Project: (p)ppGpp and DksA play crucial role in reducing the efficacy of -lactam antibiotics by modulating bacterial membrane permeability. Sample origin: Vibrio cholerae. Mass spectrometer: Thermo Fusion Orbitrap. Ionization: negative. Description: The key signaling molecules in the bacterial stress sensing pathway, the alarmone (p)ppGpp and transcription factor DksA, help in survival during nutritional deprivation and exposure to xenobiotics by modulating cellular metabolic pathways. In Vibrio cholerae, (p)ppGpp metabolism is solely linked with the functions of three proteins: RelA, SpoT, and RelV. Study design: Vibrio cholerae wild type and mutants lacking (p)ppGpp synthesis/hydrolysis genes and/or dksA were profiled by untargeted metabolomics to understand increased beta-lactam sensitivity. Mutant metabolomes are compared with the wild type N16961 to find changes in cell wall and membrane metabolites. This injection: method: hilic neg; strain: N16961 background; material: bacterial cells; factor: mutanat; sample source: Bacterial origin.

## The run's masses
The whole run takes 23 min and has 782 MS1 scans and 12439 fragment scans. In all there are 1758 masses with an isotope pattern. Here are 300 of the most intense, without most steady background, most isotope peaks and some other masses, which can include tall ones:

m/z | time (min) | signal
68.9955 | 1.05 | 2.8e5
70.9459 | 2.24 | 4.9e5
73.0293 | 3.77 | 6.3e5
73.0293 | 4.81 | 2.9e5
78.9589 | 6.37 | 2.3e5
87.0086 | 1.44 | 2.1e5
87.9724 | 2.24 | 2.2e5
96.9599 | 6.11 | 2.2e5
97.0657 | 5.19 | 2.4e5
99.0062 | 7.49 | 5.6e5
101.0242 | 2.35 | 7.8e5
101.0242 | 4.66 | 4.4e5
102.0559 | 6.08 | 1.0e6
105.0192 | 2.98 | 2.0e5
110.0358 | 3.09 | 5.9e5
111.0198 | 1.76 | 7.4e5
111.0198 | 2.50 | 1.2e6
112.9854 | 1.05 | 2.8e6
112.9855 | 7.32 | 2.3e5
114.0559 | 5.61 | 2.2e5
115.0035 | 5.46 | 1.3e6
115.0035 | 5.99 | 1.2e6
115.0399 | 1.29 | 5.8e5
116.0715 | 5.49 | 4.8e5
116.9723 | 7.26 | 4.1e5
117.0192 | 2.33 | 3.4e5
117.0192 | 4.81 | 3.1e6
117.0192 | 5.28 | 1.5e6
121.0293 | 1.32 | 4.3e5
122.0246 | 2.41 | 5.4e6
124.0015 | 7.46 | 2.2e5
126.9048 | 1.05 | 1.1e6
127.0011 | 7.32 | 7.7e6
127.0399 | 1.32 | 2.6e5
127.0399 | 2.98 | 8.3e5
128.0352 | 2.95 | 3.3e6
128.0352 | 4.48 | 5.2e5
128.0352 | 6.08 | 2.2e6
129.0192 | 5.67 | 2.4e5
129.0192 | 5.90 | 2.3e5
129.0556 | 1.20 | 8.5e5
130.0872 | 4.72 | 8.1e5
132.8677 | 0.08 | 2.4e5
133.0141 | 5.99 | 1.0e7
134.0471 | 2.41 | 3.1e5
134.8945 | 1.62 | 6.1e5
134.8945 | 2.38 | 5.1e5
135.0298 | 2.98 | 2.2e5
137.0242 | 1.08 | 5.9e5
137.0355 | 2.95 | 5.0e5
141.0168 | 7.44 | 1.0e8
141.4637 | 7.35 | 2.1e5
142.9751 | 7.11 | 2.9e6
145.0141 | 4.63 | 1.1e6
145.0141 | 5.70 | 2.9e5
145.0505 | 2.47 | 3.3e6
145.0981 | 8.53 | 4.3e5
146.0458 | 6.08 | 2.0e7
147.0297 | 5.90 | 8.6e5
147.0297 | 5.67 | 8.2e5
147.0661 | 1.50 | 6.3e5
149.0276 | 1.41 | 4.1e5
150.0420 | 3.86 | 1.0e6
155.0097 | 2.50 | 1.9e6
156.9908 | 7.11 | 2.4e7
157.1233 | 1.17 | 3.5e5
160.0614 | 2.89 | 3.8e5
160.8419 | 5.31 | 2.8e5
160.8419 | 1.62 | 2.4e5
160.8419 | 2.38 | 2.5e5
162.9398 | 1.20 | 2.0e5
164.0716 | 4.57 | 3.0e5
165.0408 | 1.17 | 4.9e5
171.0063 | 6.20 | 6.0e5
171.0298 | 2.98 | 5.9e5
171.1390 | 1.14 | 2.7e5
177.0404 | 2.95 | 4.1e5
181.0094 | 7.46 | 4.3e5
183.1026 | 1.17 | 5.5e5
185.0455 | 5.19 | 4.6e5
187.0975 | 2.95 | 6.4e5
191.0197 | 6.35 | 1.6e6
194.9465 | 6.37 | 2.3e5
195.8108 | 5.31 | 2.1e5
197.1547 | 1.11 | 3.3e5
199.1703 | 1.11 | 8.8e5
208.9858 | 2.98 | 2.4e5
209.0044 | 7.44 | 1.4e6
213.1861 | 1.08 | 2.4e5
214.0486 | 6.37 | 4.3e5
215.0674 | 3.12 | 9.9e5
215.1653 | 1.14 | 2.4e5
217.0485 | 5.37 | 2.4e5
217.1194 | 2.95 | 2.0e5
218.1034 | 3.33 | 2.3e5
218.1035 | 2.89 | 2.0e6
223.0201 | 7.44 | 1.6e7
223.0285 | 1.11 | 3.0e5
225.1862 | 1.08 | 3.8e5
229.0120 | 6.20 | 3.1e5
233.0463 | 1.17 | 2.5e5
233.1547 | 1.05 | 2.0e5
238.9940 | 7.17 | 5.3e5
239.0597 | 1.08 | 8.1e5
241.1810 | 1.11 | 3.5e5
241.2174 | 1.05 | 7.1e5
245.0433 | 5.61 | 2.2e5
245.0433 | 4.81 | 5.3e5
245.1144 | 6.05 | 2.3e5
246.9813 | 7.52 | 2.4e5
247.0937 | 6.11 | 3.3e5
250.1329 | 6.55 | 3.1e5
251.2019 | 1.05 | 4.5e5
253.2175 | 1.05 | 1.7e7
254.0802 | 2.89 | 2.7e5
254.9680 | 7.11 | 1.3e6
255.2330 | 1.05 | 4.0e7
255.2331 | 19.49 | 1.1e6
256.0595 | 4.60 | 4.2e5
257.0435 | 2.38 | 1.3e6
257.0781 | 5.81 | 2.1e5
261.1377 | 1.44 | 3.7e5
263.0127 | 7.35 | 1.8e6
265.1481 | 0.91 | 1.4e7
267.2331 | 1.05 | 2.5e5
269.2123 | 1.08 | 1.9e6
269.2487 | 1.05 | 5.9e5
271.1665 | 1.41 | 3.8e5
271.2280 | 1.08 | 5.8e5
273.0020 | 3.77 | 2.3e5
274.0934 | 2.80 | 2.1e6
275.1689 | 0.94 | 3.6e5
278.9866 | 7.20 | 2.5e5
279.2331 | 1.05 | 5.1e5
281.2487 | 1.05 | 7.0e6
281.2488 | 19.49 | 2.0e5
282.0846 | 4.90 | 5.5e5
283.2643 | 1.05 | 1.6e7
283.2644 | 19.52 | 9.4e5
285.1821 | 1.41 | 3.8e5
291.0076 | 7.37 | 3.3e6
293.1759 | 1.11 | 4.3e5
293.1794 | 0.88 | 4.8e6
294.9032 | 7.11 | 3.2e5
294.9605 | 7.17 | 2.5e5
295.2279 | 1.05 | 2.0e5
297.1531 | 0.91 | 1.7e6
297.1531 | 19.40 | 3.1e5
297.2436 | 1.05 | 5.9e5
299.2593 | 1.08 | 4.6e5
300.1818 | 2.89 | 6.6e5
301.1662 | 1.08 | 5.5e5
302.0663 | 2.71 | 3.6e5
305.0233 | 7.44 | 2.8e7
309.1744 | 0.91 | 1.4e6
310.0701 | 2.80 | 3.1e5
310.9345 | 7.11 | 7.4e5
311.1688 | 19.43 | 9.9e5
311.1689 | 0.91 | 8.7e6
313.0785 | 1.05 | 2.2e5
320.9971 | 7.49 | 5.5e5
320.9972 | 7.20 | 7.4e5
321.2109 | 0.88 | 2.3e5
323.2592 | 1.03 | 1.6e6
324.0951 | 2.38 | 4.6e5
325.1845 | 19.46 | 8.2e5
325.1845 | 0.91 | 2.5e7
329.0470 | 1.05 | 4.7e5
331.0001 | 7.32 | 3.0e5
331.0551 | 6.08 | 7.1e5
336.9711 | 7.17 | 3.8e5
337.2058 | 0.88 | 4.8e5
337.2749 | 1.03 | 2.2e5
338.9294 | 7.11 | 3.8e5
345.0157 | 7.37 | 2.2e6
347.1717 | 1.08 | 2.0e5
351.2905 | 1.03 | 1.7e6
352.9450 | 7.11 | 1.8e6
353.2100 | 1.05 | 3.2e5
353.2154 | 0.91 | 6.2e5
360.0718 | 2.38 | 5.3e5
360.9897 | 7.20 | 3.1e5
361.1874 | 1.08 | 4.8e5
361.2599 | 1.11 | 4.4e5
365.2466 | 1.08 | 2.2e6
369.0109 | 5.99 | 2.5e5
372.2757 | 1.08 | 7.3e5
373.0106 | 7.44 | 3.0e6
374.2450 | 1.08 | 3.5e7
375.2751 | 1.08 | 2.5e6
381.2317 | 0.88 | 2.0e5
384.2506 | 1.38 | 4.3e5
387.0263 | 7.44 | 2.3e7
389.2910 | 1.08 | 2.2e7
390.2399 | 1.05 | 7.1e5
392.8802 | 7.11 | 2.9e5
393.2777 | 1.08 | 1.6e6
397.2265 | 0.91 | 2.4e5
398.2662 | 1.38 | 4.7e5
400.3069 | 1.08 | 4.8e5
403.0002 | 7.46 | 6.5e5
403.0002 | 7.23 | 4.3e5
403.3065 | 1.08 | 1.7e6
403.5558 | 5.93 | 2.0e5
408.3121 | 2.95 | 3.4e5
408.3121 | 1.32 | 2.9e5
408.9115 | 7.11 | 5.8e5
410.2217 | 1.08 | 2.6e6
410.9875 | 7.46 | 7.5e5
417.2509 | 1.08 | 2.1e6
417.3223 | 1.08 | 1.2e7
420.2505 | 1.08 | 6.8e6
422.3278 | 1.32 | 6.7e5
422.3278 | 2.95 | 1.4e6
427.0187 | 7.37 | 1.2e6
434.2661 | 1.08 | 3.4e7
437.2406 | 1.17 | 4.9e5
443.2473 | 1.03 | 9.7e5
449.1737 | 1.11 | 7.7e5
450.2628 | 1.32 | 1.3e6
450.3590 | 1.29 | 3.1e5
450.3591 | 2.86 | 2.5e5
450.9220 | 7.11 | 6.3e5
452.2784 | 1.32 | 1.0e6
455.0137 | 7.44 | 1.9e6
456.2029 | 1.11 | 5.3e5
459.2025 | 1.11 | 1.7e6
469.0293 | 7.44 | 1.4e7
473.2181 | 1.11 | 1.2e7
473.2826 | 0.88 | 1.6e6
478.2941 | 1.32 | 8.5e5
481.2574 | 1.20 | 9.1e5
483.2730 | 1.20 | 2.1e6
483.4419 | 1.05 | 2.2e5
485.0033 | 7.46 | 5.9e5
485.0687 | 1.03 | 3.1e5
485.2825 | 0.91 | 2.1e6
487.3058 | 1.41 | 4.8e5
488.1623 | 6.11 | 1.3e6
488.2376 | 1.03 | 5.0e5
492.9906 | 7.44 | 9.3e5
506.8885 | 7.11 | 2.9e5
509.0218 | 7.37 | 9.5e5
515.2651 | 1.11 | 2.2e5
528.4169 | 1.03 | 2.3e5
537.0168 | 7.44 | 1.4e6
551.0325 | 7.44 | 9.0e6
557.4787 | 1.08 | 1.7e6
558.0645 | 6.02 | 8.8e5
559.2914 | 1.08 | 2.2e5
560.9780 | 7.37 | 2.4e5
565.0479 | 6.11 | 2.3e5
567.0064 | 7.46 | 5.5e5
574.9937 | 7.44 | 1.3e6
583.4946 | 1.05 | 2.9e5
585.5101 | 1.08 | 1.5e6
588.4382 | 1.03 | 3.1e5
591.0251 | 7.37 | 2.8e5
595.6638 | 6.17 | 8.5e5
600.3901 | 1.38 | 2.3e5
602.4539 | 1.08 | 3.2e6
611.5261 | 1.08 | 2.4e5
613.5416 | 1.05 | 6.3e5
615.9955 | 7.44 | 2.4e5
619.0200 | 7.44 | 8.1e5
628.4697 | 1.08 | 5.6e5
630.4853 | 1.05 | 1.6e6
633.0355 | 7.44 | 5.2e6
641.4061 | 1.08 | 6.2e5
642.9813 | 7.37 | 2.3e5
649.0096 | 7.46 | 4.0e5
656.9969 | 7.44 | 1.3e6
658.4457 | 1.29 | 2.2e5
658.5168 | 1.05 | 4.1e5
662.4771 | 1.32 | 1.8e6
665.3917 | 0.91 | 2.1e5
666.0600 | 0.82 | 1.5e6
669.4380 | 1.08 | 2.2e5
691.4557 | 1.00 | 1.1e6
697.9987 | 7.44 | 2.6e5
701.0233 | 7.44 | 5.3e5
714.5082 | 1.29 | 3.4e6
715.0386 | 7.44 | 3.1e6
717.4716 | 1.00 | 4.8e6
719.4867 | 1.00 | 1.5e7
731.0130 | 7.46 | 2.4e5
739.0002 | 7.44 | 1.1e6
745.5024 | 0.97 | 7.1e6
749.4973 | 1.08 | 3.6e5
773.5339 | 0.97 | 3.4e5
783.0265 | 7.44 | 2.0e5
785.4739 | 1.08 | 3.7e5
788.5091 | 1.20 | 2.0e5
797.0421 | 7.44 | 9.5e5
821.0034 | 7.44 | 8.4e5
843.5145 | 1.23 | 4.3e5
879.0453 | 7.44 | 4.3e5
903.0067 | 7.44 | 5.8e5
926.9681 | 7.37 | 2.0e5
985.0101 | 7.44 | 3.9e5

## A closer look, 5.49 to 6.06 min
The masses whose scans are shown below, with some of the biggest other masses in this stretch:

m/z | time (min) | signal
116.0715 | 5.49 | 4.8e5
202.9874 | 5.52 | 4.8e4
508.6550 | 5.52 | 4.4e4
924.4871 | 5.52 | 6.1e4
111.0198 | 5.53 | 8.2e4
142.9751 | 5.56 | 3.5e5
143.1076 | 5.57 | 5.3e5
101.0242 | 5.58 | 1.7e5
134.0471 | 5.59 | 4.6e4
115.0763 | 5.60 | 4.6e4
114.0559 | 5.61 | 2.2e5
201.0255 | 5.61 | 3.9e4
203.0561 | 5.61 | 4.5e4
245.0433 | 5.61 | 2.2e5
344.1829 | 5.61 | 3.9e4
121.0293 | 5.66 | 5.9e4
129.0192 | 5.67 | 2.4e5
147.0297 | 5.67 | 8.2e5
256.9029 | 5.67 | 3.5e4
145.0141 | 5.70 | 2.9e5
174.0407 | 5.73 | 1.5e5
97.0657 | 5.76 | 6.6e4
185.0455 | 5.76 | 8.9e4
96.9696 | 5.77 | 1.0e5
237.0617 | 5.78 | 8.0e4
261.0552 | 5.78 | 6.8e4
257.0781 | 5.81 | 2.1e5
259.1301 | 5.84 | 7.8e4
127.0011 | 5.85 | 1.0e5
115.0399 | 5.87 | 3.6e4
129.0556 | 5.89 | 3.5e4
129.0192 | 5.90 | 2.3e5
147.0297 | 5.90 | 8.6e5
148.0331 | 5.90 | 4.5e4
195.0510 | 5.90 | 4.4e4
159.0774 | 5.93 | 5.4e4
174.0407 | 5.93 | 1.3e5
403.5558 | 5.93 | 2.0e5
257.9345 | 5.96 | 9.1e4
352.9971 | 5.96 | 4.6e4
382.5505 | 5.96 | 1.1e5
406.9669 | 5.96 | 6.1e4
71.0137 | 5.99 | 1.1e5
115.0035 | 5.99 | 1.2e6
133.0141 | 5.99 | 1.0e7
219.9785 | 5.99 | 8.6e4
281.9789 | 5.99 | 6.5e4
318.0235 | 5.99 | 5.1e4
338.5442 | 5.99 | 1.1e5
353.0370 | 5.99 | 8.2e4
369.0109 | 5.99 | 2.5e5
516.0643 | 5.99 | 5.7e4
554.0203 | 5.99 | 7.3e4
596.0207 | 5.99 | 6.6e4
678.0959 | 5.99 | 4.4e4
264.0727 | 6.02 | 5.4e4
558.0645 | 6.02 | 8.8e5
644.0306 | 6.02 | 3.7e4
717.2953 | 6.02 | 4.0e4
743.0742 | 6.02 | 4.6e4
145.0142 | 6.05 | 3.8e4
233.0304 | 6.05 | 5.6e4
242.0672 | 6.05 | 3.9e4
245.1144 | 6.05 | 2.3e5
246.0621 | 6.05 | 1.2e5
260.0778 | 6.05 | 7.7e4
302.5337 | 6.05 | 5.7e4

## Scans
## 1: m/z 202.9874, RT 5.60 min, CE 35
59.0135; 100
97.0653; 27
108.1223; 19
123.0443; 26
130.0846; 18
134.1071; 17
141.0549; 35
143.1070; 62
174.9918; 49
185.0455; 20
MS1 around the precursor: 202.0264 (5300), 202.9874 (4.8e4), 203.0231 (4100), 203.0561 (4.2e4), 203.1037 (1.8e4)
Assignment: Neutral losses: CO to 174.9918. No confident formula. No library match. The spectrum may be mixed.

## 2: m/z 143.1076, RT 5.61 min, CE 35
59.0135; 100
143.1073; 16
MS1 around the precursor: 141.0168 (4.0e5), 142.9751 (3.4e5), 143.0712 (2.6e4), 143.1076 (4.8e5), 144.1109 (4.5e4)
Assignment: Likely formula C8H16O2 ([M-H]-, ion C8H15O2-). A better scan would help confirm this. Estimated probability 0.74.
Ranked candidates for C8H16O2 [M-H]-:
  Hexyl acetate, CCCCCCOC(C)=O (0.22)
  not listed (0.78)
Peak assignments:
  143.1073 C8H15O2- (precursor)
  59.0135 C2H3O2- loss of C6H12

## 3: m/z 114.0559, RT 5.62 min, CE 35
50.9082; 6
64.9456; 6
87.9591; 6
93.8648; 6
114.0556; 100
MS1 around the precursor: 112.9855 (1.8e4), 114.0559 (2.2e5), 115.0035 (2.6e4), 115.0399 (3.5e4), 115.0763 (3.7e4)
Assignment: Ion formula C5H8NO2-; adduct and structure open. A better scan would help confirm this.

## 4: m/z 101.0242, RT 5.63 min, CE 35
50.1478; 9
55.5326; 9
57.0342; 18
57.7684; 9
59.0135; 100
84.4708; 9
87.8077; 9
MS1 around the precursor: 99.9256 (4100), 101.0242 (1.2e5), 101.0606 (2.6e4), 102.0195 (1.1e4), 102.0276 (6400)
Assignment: Ion formula C4H5O3-; adduct and structure open. Estimated probability 0.95.
Peak assignments:
  59.0135 C2H3O2- loss of C2H2O
  57.0342 C3H5O- loss of CO2

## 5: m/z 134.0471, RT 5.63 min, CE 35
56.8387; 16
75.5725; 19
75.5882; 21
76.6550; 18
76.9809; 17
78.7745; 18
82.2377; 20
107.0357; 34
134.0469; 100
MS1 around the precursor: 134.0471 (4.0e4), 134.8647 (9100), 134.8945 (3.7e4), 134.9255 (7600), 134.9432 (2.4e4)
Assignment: Ion formula C5H4N5-; adduct and structure open. A better scan would help confirm this.

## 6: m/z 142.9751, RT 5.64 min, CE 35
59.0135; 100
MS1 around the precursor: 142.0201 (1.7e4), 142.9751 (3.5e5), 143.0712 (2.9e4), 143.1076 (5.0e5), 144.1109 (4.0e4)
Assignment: Tentative composition C2H4ClO5-. Another ion of the same compound would help confirm this. Estimated probability 0.71. The spectrum may be mixed.

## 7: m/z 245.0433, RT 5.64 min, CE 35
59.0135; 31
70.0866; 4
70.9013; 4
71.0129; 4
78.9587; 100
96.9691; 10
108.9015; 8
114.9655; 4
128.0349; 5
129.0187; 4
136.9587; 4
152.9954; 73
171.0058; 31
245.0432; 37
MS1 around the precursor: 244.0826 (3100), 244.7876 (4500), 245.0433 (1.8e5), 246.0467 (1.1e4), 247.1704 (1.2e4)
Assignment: Ion formula C6H14O8P-; adduct and structure open. Estimated probability 1.00.
Peak assignments:
  245.0432 C6H14O8P- (precursor)
  171.0058 C3H8O6P- loss of C3H6O2
  152.9954 C3H6O5P- loss of C3H8O3
  129.0187 C5H5O4-
  96.9691 H2O4P-
  78.9587 O3P-
  71.0129 C3H3O2-
  59.0135 C2H3O2-

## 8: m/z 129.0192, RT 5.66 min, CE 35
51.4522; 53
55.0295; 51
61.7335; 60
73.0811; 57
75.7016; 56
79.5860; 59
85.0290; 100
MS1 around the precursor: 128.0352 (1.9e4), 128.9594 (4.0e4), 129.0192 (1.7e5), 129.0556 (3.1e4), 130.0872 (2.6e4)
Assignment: Likely formula C5H6O4 ([M-H]-, ion C5H5O4-). Much of the strong signal is not assigned to this ion.

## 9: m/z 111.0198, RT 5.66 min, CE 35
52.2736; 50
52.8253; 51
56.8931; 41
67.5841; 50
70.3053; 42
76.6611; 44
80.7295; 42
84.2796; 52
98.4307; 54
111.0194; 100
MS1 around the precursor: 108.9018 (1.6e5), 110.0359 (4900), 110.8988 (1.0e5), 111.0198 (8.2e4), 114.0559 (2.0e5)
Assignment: Tentative composition C4H3N2O2-. A better scan would help confirm this. Much of the strong signal is not assigned to this ion. The spectrum may be mixed.

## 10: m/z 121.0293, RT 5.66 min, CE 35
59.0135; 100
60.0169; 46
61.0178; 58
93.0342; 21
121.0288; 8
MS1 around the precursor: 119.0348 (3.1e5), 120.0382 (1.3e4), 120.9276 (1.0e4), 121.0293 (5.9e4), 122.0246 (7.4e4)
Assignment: Likely formula C7H6O2 ([M-H]-, ion C7H5O2-).

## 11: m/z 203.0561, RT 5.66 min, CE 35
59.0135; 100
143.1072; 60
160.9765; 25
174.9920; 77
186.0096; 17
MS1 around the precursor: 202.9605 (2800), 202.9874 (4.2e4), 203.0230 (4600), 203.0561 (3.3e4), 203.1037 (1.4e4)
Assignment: Tentative composition C8H11O6-. Much of the strong signal is not assigned to this ion. The spectrum may be mixed.

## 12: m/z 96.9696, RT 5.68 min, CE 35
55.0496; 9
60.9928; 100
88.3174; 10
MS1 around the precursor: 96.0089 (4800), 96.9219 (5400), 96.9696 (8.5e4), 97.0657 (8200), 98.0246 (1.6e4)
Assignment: Tentative composition CH2ClO3-. A better scan would help confirm this. Estimated probability 0.88.
Ranked candidates:
  Carbonic acid, O=C(O)O as [M+Cl]- (0.20)
  chloromethanetriol, OC(O)(O)Cl as [M-H]- (0.08)
  not listed (0.72)
Peak assignments:
  60.9928 CHO3- loss of HCl

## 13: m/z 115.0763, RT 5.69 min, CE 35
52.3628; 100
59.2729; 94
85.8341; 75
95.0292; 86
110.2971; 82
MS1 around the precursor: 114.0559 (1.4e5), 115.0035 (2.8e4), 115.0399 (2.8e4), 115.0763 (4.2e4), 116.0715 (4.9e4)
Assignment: Tentative composition C6H11O2-. A better scan would help confirm this. Much of the strong signal is not assigned to this ion. The spectrum may be mixed.

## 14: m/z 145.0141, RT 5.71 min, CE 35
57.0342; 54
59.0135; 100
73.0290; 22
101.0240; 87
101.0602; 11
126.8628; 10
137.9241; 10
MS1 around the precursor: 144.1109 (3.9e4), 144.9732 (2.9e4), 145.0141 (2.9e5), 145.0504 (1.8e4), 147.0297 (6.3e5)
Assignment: Likely formula C5H6O5 ([M-H]-, ion C5H5O5-). Estimated probability 0.97.
Ranked candidates for C5H6O5 [M-H]-:
  Alpha-ketoglutaric acid, O=C(O)CCC(=O)C(=O)O (0.50)
  Acetonedicarboxylic acid, O=C(O)CC(=O)CC(=O)O (0.20)
  not listed (0.30)
Peak assignments:
  101.0240 C4H5O3- loss of CO2
  73.0290 C3H5O2- loss of C2O3
  59.0135 C2H3O2- loss of C3H2O3
  57.0342 C3H5O- loss of C2O4

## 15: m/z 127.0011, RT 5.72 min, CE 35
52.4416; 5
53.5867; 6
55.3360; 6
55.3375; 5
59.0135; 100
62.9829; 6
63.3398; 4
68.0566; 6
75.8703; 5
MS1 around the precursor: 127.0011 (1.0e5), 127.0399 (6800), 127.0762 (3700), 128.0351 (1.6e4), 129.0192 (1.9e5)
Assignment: Likely formula C3H6O4 ([M+Na-2H]-, ion C3H4NaO4-). Another ion of the same compound would help confirm this. Estimated probability 0.71.
Peak assignments:
  59.0135 C2H3O2- loss of CHNaO2

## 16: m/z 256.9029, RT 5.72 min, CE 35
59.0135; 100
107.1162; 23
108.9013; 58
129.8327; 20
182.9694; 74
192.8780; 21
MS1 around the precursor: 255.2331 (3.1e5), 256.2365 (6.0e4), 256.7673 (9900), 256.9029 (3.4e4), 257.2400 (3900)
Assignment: Reads as inorganic or metal-containing ion. Estimated probability 0.80. The spectrum may be mixed.

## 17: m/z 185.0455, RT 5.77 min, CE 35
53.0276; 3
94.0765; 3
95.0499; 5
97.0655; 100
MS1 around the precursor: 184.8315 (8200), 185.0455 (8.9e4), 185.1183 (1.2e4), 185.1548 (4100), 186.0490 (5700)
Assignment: Likely formula C8H10O5 ([M-H]-, ion C8H9O5-). Estimated probability 0.76.
Ranked candidates for C8H10O5 [M-H]-:
  4-hydroxycyclohexene-1,2-dicarboxylic acid, O=C(O)C1=C(C(=O)O)CC(O)CC1 (0.09)
  4-oxocyclohexane-1,1-dicarboxylic acid, O=C1CCC(C(=O)O)(C(=O)O)CC1 (0.03)
  not listed (0.88)
Peak assignments:
  97.0655 C6H9O- loss of C2O4
  95.0499 C6H7O- loss of C2H2O4

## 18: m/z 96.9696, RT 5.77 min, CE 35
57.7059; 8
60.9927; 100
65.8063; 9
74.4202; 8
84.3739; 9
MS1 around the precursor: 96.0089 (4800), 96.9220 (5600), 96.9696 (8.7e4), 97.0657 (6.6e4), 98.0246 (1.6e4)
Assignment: Tentative composition CH2ClO3-. A better scan would help confirm this. Estimated probability 0.88.
Ranked candidates:
  Carbonic acid, O=C(O)O as [M+Cl]- (0.20)
  chloromethanetriol, OC(O)(O)Cl as [M-H]- (0.09)
  not listed (0.71)
Peak assignments:
  60.9927 CHO3- loss of HCl

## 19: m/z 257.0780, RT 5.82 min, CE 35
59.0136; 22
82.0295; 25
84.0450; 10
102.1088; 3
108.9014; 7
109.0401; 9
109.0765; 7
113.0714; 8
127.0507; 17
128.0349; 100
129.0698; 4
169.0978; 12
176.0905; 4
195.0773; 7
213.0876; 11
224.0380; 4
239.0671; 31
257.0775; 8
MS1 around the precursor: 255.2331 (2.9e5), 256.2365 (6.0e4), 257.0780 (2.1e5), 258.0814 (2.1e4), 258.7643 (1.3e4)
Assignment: Ion formula C10H13N2O6-; adduct and structure open. Estimated probability 1.00. Class: Carboxylic acids and derivatives.
Peak assignments:
  257.0775 C10H13N2O6- (precursor)
  239.0671 C10H11N2O5- loss of H2O
  213.0876 C9H13N2O4- loss of CO2
  195.0773 C9H11N2O3- loss of CH2O3
  169.0978 C8H13N2O2- loss of C2O4
  128.0349 C5H6NO3-
  127.0507 C5H7N2O2-
  113.0714 C5H9N2O-
  109.0765 C6H9N2-
  109.0401 C5H5N2O-
  84.0450 C4H6NO-
  82.0295 C4H4NO-
  59.0136 C2H3O2-

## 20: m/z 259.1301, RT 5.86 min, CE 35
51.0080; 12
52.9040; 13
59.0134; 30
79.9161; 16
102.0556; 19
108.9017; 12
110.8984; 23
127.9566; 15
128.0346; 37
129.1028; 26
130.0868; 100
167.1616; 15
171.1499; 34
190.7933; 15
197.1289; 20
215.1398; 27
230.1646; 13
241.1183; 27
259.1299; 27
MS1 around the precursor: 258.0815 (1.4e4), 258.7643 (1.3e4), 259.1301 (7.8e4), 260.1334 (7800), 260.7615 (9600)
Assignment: Likely formula C11H20N2O5 ([M-H]-, ion C11H19N2O5-). Estimated probability 0.97. Class: Carboxylic acids and derivatives.
Ranked candidates for C11H20N2O5 [M-H]-:
  gamma-Glu-Ile, CCC(C)C(NC(=O)CCC(N)C(=O)O)C(=O)O (0.10)
  Glu-Leu, CC(C)CC(NC(=O)C(N)CCC(=O)O)C(=O)O (0.08)
  gamma-Glutamylleucine, CC(C)CC(NC(=O)CCC(N)C(=O)O)C(=O)O (0.05)
  Isoleucylglutamate, CCC(C)C(N)C(=O)NC(CCC(=O)O)C(=O)O (0.04)
  Leu-Glu, CC(C)CC(N)C(=O)NC(CCC(=O)O)C(=O)O (0.03)
  not listed (0.70)
Peak assignments:
  259.1299 C11H19N2O5- (precursor)
  241.1183 C11H17N2O4- loss of H2O
  215.1398 C10H19N2O3- loss of CO2
  197.1289 C10H17N2O2- loss of CH2O3
  171.1499 C9H19N2O- loss of C2O4
  130.0868 C6H12NO2-
  129.1028 C6H13N2O-
  128.0346 C5H6NO3-
  102.0556 C4H8NO2-
  59.0134 C2H3O2-

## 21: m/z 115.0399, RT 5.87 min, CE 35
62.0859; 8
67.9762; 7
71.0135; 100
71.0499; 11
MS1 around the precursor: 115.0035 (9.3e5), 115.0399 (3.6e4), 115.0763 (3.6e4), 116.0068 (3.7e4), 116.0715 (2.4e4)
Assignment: Likely formula C5H8O3 ([M-H]-, ion C5H7O3-). Estimated probability 0.79. The spectrum may be mixed.
Ranked candidates for C5H8O3 [M-H]-:
  2-Oxopentanoic acid, CCCC(=O)C(=O)O (0.26)
  4-methyloxetane-2-carboxylic acid, CC1CC(C(=O)O)O1 (0.03)
  not listed (0.71)
Peak assignments:
  71.0499 C4H7O- loss of CO2
  71.0135 C3H3O2- loss of C2H4O

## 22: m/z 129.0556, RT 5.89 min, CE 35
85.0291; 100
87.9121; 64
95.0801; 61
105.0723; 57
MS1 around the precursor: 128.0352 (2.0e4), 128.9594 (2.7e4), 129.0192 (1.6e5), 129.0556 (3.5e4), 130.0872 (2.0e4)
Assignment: Ion formula C6H9O3-; adduct and structure open. Much of the strong signal is not assigned to this ion. The spectrum may be mixed.

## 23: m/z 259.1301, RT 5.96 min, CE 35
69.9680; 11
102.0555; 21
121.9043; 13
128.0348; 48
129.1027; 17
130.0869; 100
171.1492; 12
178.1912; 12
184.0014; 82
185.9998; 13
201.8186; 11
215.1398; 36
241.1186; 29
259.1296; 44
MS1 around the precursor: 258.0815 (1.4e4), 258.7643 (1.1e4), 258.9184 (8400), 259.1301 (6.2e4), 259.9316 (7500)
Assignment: Likely formula C11H20N2O5 ([M-H]-, ion C11H19N2O5-). Estimated probability 0.98. Class: Carboxylic acids and derivatives.
Ranked candidates for C11H20N2O5 [M-H]-:
  Isoleucylglutamate, CCC(C)C(N)C(=O)NC(CCC(=O)O)C(=O)O (0.06)
  Leu-Glu, CC(C)CC(N)C(=O)NC(CCC(=O)O)C(=O)O (0.05)
  not listed (0.89)
Peak assignments:
  259.1296 C11H19N2O5- (precursor)
  241.1186 C11H17N2O4- loss of H2O
  215.1398 C10H19N2O3- loss of CO2
  171.1492 C9H19N2O- loss of C2O4
  130.0869 C6H12NO2-
  129.1027 C6H13N2O-
  128.0348 C5H6NO3-
  102.0555 C4H8NO2-

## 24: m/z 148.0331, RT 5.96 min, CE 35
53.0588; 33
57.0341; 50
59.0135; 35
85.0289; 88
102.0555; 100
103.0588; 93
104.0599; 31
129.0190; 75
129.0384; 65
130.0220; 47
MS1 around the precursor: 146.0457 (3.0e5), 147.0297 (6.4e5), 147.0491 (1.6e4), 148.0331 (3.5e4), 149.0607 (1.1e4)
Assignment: Tentative composition C5H7O5-. What was isolated is the M+1 isotope of that ion.

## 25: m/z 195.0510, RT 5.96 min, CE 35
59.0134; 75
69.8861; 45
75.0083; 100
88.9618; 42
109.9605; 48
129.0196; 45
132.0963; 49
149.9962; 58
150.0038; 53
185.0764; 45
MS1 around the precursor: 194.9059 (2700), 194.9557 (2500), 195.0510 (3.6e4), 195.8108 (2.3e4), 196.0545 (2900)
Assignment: [M-H]- of C6H12O7; a weak lead is Gluconic acid, O=C(O)C(O)C(O)C(O)C(O)CO or something close to it. Much of the strong signal is not assigned to this ion.

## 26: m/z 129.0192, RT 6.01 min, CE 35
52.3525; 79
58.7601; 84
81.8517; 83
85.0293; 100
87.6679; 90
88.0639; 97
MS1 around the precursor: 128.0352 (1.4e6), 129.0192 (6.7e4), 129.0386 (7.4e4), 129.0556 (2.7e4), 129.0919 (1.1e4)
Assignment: Ion formula C5H5O4-; adduct and structure open. A better scan would help confirm this. Much of the strong signal is not assigned to this ion. The spectrum may be mixed.

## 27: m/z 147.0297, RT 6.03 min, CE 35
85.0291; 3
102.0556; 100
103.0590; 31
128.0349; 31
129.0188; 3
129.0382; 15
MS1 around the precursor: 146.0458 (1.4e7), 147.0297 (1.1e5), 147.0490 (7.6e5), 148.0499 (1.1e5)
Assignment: Ion formula C5H7O5-; adduct and structure open. Much of the strong signal is not assigned to this ion. The spectrum may be mixed.

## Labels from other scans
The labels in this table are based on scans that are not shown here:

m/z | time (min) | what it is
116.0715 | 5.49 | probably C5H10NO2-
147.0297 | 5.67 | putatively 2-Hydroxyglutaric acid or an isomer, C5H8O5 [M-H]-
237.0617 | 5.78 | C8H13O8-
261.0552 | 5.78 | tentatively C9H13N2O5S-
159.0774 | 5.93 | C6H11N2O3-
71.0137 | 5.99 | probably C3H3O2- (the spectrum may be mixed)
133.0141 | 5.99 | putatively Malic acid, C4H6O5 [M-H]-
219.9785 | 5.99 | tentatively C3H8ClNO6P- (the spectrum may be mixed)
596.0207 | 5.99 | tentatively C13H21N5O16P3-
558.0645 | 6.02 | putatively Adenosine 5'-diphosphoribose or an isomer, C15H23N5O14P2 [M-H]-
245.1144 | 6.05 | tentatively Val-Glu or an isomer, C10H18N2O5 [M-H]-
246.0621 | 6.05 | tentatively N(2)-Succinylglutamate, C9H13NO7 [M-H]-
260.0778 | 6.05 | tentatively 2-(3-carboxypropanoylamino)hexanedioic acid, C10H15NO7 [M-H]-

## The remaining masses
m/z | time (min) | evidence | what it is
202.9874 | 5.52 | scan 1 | unlabelled
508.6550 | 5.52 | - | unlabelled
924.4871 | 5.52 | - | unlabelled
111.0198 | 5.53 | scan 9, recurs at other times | tentatively C4H3N2O2- (the spectrum may be mixed) (perhaps background, or a peak's tail)
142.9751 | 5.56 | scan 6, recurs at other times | tentatively C2H4ClO5- (the spectrum may be mixed) (perhaps background, or a peak's tail)
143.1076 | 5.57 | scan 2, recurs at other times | probably C8H16O2 [M-H]- (perhaps background, or a peak's tail)
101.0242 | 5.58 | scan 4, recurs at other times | C4H5O3- (perhaps background, or a peak's tail)
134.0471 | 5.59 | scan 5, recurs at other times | probably C5H4N5- (perhaps background, or a peak's tail)
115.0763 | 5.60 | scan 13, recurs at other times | tentatively C6H11O2- (the spectrum may be mixed) (perhaps background, or a peak's tail)
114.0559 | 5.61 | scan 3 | probably C5H8NO2-
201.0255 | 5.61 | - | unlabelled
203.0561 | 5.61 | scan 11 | tentatively C8H11O6- (the spectrum may be mixed)
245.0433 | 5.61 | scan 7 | C6H14O8P-
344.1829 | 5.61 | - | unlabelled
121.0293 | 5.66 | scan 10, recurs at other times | probably C7H6O2 [M-H]- (perhaps background, or a peak's tail)
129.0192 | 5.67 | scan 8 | probably C5H6O4 [M-H]- (the spectrum may be mixed)
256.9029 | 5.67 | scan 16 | probably an inorganic or metal-containing ion
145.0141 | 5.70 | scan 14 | probably C5H6O5 [M-H]-
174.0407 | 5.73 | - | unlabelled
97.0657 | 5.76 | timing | probably an in-source fragment of the molecule that gives 185.0455 (C8H10O5)
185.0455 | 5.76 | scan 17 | probably C8H10O5 [M-H]-
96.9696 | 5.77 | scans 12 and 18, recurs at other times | tentatively CH2ClO3- (perhaps background, or a peak's tail)
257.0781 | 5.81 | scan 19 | C10H13N2O6-
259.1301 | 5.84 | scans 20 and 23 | probably C11H20N2O5 [M-H]-
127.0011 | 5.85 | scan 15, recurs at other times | probably C3H6O4 [M+Na-2H]- (perhaps background, or a peak's tail)
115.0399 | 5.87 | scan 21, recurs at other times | probably C5H8O3 [M-H]- (the spectrum may be mixed) (perhaps background, or a peak's tail)
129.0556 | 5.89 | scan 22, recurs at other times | probably C6H9O3- (the spectrum may be mixed) (perhaps background, or a peak's tail)
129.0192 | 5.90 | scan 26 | probably C5H5O4- (the spectrum may be mixed)
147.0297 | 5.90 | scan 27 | probably C5H7O5- (the spectrum may be mixed)
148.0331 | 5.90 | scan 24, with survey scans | probably an isotope peak of 147.0297
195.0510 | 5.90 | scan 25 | tentatively Gluconic acid or an isomer, C6H12O7 [M-H]- (the spectrum may be mixed)
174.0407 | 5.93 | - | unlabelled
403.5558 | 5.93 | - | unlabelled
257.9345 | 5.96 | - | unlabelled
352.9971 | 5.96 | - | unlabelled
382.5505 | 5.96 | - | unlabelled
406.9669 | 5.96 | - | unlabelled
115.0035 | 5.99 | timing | probably [M-H-H2O]- of the molecule that gives 133.0141 (putatively Malic acid)
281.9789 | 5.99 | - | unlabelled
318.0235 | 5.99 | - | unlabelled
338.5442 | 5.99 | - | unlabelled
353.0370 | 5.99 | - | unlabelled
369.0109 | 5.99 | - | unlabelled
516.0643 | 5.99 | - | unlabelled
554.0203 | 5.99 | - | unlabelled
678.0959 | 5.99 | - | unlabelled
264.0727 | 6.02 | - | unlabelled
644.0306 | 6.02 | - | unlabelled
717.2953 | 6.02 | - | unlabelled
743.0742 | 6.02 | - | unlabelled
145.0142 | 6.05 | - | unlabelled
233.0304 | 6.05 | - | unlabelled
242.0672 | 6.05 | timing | probably [M-H-H2O]- of the molecule that gives 260.0778 (tentatively 2-(3-carboxypropanoylamino)hexanedioic acid)
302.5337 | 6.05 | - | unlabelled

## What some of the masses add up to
- At 5.76 min, 2 masses probably come from one molecule, C8H10O5: 185.0455 [M-H]- and 97.0657 fragment.
- At 5.99 min, 2 masses probably come from one molecule, putatively Malic acid (C4H6O5): 133.0141 [M-H]- and 115.0035 [M-H-H2O]-.
- At 6.05 min, 2 masses probably come from one molecule, tentatively 2-(3-carboxypropanoylamino)hexanedioic acid (C10H15NO7): 260.0778 [M-H]- and 242.0672 [M-H-H2O]-.